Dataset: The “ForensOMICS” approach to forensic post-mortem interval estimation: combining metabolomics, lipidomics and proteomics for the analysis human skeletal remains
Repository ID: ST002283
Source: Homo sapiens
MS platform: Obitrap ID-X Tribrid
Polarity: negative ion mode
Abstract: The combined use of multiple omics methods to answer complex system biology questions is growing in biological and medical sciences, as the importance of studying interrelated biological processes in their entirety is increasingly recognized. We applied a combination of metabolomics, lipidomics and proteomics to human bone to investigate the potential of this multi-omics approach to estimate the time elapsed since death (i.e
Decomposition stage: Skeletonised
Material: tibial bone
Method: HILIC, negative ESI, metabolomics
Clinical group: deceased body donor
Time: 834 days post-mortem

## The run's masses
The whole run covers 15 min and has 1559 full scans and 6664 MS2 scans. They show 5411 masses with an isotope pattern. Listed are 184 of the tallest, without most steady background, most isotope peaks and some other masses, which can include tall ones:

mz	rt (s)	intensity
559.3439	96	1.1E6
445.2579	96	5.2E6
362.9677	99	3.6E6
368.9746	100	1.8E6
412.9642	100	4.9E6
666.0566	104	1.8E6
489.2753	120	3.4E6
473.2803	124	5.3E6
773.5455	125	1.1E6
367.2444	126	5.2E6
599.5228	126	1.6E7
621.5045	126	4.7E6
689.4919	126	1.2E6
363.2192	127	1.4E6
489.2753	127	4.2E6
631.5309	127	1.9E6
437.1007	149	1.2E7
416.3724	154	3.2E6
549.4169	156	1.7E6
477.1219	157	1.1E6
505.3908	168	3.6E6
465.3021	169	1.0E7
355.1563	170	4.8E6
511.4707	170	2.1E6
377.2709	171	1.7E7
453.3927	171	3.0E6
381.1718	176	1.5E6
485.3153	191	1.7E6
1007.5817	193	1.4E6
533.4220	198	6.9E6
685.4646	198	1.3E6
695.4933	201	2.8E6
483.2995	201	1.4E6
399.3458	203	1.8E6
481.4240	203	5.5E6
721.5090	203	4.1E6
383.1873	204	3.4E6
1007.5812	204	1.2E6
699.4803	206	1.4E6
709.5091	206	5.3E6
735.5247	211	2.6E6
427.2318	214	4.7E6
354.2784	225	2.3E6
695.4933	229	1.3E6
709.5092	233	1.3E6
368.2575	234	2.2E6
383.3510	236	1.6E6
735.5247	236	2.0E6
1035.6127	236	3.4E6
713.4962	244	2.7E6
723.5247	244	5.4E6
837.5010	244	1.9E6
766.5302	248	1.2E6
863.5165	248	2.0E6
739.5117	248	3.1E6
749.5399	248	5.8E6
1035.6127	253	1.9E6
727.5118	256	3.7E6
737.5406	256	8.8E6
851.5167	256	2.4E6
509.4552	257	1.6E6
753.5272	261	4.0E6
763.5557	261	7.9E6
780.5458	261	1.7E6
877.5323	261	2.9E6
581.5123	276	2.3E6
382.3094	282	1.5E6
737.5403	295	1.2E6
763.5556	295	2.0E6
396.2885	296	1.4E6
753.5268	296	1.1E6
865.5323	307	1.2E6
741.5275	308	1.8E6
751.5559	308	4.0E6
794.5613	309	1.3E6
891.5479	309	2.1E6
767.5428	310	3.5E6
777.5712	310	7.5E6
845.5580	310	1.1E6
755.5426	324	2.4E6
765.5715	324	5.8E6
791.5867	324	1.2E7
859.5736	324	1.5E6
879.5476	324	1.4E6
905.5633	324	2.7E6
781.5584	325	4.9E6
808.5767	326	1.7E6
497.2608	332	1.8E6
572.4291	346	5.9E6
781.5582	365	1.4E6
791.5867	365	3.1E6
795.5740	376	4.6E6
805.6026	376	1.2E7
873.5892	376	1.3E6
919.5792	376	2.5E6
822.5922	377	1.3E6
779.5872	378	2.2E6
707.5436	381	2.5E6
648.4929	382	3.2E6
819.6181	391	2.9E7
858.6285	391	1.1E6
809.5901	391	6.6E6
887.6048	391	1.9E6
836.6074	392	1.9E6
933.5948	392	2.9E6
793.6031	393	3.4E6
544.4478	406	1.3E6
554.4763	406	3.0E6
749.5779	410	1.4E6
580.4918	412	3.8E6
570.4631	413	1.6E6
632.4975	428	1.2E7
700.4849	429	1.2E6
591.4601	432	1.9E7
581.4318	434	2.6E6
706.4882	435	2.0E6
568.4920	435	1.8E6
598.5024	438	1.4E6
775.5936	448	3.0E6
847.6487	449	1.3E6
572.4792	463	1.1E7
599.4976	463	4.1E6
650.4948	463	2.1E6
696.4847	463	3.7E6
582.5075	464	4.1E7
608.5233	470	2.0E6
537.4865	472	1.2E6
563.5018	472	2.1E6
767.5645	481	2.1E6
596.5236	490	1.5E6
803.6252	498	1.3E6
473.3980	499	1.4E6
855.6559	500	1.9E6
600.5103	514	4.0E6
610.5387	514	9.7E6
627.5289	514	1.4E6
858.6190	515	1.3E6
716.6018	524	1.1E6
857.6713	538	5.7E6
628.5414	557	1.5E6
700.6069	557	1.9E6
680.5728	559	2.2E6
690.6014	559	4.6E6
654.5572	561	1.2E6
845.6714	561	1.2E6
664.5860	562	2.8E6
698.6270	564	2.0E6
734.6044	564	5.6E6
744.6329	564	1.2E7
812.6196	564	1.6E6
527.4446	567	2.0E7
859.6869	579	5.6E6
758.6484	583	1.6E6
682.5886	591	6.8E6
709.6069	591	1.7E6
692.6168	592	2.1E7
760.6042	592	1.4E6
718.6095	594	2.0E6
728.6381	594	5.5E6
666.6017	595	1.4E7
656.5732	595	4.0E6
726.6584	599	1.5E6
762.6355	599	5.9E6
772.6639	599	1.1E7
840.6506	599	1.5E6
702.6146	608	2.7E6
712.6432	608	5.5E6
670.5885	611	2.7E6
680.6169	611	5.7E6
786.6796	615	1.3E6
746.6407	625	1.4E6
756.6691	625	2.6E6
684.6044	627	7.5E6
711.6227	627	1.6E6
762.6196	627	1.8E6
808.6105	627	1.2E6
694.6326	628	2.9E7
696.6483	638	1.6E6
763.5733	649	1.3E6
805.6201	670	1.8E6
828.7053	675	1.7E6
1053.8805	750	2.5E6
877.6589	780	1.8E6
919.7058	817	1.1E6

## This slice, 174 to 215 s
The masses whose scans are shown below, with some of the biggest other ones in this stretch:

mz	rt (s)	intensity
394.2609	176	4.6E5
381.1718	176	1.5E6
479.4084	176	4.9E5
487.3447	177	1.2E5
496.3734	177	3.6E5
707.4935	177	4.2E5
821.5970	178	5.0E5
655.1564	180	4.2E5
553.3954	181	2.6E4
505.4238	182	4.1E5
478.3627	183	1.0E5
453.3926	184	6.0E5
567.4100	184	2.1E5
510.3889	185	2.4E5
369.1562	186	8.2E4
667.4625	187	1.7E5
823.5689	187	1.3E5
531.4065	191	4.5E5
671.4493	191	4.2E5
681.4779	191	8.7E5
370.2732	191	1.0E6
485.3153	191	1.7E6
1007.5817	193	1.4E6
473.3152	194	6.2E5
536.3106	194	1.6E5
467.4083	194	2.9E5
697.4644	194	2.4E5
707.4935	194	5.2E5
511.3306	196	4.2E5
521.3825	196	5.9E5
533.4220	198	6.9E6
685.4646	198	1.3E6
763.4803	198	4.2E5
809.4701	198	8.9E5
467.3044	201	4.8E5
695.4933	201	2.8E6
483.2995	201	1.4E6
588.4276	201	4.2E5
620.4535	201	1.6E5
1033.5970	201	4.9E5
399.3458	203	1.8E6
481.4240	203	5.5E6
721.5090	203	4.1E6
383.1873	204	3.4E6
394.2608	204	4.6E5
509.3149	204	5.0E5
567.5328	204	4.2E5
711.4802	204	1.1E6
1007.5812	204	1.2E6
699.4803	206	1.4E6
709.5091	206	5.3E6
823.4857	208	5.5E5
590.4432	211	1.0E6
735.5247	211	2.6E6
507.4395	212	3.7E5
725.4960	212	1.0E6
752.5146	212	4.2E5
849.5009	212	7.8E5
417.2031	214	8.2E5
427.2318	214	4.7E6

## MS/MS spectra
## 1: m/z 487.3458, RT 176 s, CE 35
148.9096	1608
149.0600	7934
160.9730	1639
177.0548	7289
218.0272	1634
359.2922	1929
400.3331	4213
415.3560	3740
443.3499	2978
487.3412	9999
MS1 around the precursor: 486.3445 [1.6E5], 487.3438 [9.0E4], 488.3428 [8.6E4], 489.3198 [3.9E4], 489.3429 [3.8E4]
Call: C30H47O5-; most likely C30H48O5 as [M-H]-. No structure assigned.
Annotated peaks: 149.0600: C9H9O2- | 177.0548: C10H9O3- | 359.2922: C24H39O2- loss of C6H8O3 | 415.3560: C28H47O2- loss of C2O3 | 443.3499: C29H47O3- loss of CO2 | 487.3412: C30H47O5- precursor

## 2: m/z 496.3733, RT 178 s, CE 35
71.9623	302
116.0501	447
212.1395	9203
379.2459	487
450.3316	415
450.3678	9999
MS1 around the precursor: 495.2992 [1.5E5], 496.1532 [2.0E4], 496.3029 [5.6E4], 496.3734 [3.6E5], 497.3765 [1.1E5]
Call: Neutral losses: CH2O2 to 450.3678. Candidate ion formulas, none certain: C25H55NO6P-, score 0.21. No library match.

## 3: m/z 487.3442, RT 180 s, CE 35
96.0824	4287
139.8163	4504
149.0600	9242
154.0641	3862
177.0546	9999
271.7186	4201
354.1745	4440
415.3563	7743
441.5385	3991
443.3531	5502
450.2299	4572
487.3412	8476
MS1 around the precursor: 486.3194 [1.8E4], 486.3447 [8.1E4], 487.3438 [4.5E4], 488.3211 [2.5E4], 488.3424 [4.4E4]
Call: C30H47O5-; most likely C30H48O5 as [M-H]-. No structure assigned. This scan alone may not settle the call.
Annotated peaks: 149.0600: C9H9O2- | 177.0546: C10H9O3- | 415.3563: C28H47O2- loss of C2O3 | 443.3531: C29H47O3- loss of CO2 | 487.3412: C30H47O5- precursor

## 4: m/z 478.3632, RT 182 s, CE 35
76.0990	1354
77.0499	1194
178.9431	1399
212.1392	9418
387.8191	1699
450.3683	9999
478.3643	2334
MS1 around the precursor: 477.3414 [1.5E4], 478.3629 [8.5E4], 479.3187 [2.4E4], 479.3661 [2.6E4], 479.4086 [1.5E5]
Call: Neutral losses: CO to 450.3683. Candidate ion formulas, none certain: C27H48N3O4-, score 0.23. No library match.

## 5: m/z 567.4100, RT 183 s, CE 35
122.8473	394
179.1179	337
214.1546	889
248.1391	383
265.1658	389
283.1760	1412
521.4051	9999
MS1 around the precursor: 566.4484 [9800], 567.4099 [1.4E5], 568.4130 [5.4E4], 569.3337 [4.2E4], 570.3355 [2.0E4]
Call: Neutral losses: CH2O2 to 521.4051. Candidate ion formulas, none certain: C30H55N4O6-, score 0.08. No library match.

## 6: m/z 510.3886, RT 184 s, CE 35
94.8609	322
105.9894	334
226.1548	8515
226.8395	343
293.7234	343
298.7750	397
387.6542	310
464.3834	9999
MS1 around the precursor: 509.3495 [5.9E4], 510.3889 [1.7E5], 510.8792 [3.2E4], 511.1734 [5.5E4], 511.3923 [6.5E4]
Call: Neutral losses: CH2O2 to 464.3834. Candidate ion formulas, none certain: C28H52N3O5-, score 0.26. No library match.

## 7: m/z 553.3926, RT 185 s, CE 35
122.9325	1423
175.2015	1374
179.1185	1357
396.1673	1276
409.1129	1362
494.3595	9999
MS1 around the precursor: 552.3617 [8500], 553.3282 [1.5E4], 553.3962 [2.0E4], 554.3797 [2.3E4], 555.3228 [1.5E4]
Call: Ion formula probably C30H58NaO5S-. Another ion of the same compound would help confirm this. Much of the strong signal is not assigned to this ion.

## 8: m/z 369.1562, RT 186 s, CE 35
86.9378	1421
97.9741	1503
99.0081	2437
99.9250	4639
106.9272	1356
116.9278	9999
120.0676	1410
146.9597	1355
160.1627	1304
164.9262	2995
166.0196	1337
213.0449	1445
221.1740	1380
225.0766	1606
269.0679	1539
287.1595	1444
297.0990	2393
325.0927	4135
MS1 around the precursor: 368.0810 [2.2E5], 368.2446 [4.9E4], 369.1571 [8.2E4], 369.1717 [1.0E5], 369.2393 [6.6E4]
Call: Ion formula probably C19H21N4O4-. The spectrum may be mixed.

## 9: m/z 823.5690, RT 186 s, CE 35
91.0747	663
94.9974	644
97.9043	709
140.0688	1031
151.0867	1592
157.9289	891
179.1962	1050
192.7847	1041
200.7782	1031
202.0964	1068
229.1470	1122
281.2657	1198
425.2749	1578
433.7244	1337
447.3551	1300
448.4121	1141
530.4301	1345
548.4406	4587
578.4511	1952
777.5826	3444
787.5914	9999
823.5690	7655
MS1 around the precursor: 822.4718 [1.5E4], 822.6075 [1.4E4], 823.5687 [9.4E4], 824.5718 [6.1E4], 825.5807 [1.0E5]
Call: Neutral losses: HCl to 787.5914. Formula: undetermined. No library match.

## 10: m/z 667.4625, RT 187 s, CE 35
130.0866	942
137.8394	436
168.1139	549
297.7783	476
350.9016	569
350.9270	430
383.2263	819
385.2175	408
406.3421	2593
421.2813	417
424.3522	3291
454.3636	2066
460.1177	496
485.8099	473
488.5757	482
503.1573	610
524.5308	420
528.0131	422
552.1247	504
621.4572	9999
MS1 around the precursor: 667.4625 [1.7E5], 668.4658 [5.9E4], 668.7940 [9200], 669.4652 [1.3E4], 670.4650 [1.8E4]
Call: Neutral losses: CH2O2 to 621.4572. Candidate ion formulas, none certain: C35H63N4O8-, score 0.12. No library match.

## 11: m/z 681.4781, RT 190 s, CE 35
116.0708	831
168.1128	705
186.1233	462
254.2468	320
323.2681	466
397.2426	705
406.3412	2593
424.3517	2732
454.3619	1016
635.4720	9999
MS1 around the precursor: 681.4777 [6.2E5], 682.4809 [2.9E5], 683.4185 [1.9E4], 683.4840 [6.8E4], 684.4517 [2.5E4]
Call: Ion formula C36H65N4O8-; adduct and structure open.
Annotated peaks: 116.0708: C5H10NO2- | 168.1128: C8H14N3O- | 186.1233: C8H16N3O2- | 397.2426: C19H33N4O5- | 406.3412: C24H44N3O2- | 424.3517: C24H46N3O3- | 454.3619: C25H48N3O4- | 635.4720: C35H63N4O6- loss of CH2O2

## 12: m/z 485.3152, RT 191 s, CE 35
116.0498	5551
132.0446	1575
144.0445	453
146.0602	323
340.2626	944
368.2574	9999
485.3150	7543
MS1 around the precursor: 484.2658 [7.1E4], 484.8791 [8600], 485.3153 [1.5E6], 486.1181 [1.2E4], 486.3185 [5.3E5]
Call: Ion formula C32H41N2O2-; adduct and structure open.
Annotated peaks: 116.0498: C8H6N- | 132.0446: C8H6NO- | 144.0445: C9H6NO- | 340.2626: C23H34NO- loss of C9H7NO | 368.2574: C24H34NO2- loss of C8H7N | 485.3150: C32H41N2O2- precursor

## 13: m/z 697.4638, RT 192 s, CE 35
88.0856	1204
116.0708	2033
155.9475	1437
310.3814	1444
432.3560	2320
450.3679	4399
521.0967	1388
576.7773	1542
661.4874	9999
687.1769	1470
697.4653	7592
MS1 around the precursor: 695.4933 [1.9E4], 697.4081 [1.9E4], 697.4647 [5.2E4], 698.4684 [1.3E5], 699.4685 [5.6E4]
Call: Neutral losses: HCl to 661.4874. Formula: undetermined. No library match.

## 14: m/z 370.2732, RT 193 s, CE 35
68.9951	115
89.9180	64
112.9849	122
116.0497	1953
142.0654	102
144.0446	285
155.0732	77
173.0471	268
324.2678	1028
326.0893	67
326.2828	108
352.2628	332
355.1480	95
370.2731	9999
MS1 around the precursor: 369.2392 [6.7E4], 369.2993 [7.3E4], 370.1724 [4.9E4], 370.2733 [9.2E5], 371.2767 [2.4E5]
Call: Ion formula probably C24H36NO2-.
Annotated peaks: 116.0497: C8H6N- | 142.0654: C10H8N- | 144.0446: C9H6NO- | 324.2678: C23H34N- loss of CH2O2 | 326.2828: C23H36N- loss of CO2 | 352.2628: C24H34NO- loss of H2O | 370.2731: C24H36NO2- precursor

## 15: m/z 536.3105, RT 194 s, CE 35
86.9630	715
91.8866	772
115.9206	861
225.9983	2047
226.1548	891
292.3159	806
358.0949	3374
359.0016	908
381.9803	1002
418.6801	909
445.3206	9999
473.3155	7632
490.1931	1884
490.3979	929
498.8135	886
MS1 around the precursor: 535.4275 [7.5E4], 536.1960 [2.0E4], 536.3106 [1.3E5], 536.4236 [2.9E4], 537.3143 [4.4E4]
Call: Candidate ion formulas, none certain: C29H47NO6P-, score 0.11. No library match.

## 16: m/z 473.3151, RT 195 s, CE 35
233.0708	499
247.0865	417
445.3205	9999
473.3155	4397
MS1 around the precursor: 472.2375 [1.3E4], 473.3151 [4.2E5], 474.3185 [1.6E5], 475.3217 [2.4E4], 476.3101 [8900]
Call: Neutral losses: CO to 445.3205. Candidate ion formulas, none certain: C31H41N2O2-, score 0.15. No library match.

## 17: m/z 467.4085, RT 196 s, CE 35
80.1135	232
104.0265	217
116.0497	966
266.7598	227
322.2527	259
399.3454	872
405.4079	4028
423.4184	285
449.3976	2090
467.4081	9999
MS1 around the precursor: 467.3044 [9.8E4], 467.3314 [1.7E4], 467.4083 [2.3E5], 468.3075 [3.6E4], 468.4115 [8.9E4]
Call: C29H55O4-; most likely C29H56O4 as [M-H]-. No structure assigned.
Annotated peaks: 399.3454: C24H47O4- loss of C5H8 | 405.4079: C28H53O- loss of CH2O3 | 423.4184: C28H55O2- loss of CO2 | 449.3976: C29H53O3- loss of H2O | 467.4081: C29H55O4- precursor

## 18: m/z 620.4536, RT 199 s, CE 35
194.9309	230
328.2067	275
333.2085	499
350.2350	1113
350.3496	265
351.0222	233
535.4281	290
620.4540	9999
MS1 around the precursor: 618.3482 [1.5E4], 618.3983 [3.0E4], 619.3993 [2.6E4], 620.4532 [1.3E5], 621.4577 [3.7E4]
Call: Tentatively Sulfobacin B, CC(C)CCCCCCCCCCCC(=O)NC(CS(=O)(=O)O)C(O)CCCCCCCCCCCC(C)C or a related isomer (C32H65NO5S, [M+HCOO]-).
Annotated peaks: 350.2350: C17H36NO4S- | 620.4540: C33H66NO7S- precursor

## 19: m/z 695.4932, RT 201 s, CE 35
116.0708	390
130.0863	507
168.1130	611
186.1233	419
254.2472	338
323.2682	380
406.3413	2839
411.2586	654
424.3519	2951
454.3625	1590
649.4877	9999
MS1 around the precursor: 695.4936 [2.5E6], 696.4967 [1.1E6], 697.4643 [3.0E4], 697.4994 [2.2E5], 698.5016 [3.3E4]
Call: Ion formula C37H67N4O8-; adduct and structure open.
Annotated peaks: 130.0863: C6H12NO2- | 168.1130: C8H14N3O- | 186.1233: C8H16N3O2- | 406.3413: C24H44N3O2- | 411.2586: C20H35N4O5- | 424.3519: C24H46N3O3- | 454.3625: C25H48N3O4- | 649.4877: C36H65N4O6- loss of CH2O2

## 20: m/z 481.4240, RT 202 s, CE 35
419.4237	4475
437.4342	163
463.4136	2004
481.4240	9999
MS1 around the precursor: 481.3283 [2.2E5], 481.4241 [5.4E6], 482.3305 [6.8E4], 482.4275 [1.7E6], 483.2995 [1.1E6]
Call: C30H57O4-; most likely C30H58O4 as [M-H]-. No structure assigned. Likely class: Fatty Acyls.
Annotated peaks: 419.4237: C29H55O- loss of CH2O3 | 463.4136: C30H55O3- loss of H2O | 481.4240: C30H57O4- precursor

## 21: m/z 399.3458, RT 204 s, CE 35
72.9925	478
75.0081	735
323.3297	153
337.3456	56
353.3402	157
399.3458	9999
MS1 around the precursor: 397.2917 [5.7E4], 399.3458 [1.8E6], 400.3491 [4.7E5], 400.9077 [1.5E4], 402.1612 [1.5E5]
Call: Ion formula C24H47O4-; adduct and structure open.
Annotated peaks: 72.9925: C2HO3- | 75.0081: C2H3O3- | 323.3297: C22H43O- loss of C2H4O3 | 337.3456: C23H45O- loss of CH2O3 | 353.3402: C23H45O2- loss of CH2O2 | 399.3458: C24H47O4- precursor

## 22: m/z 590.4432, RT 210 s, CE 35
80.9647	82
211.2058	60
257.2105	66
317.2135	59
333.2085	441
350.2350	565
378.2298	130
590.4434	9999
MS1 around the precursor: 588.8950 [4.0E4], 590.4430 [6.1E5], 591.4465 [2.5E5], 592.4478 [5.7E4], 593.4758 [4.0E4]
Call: C32H64NO6S-; most likely C32H65NO6S as [M-H]-. No structure assigned. Likely class: Fatty Acyls.
Ranked candidates for C32H65NO6S [M-H]-: CC(C)CCCCCCCCCCCC(O)C(CS(=O)(=O)O)NC(=O)C(O)CCCCCCCCCCC(C)C (44%) | CCCCCCCCCCCCCCC(O)C(CS(=O)(=O)O)NC(=O)C(O)CCCCCCCCCCCCC (23%) | other (33%)
Annotated peaks: 80.9647: HO3S- | 211.2058: C14H27O- | 257.2105: C15H29O3- | 333.2085: C17H33O4S- | 350.2350: C17H36NO4S- | 378.2298: C18H36NO5S- | 590.4434: C32H64NO6S- precursor

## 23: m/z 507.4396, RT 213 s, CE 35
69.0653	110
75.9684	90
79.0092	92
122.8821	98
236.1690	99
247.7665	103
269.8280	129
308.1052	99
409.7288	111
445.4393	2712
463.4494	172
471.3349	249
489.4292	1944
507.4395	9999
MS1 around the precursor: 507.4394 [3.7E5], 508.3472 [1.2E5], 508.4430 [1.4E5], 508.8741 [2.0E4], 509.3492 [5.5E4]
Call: C32H59O4-; most likely C32H60O4 as [M-H]-. No structure assigned. Likely class: Fatty Acyls.
Annotated peaks: 445.4393: C31H57O- loss of CH2O3 | 463.4494: C31H59O2- loss of CO2 | 489.4292: C32H57O3- loss of H2O | 507.4395: C32H59O4- precursor

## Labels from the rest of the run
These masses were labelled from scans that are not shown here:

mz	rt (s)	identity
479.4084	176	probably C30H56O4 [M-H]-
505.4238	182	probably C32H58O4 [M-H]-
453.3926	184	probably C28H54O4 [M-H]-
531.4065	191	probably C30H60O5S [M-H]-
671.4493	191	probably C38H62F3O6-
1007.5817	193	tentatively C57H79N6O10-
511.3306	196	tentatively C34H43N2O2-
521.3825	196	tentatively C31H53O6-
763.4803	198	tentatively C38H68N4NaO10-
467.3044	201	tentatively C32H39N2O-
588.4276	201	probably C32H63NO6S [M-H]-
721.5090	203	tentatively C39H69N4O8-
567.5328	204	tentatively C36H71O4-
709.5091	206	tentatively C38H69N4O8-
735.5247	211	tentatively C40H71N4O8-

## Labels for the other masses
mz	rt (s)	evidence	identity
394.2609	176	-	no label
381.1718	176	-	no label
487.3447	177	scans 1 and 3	probably C30H48O5 [M-H]-
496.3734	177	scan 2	no label
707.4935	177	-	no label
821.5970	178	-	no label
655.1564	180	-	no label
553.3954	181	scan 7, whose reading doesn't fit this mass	no label
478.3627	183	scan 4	no label
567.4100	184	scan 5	no label
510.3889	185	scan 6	no label
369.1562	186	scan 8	tentatively C19H21N4O4- (the spectrum may be mixed)
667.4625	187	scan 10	no label
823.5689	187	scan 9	no label
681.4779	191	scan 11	C36H65N4O8-
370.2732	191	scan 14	tentatively C24H36NO2-
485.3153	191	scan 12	C32H41N2O2-
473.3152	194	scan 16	no label
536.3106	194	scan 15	no label
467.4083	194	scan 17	probably C29H56O4 [M-H]-
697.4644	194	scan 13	no label
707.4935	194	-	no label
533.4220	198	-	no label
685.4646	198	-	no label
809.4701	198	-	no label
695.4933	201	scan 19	C37H67N4O8-
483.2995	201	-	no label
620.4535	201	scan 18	tentatively Sulfobacin B or an isomer, C32H65NO5S [M+HCOO]-
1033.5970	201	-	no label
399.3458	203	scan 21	C24H47O4-
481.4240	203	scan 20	probably C30H58O4 [M-H]-
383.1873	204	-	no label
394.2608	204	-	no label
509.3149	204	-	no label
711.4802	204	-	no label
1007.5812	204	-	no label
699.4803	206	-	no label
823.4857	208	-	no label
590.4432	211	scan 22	probably C32H65NO6S [M-H]-
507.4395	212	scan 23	probably C32H60O4 [M-H]-
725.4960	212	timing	probably [M+Cl]- of the molecule that gives 735.5247 (tentatively C39H70N4O6)
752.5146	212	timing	probably [M+NO3]- of the molecule that gives 735.5247 (tentatively C39H70N4O6)
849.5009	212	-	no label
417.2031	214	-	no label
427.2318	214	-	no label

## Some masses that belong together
- At 211 s, 3 masses probably come from one molecule, C39H70N4O6: 735.5247 [M+HCOO]-, 725.4960 [M+Cl]- and 752.5146 [M+NO3]-.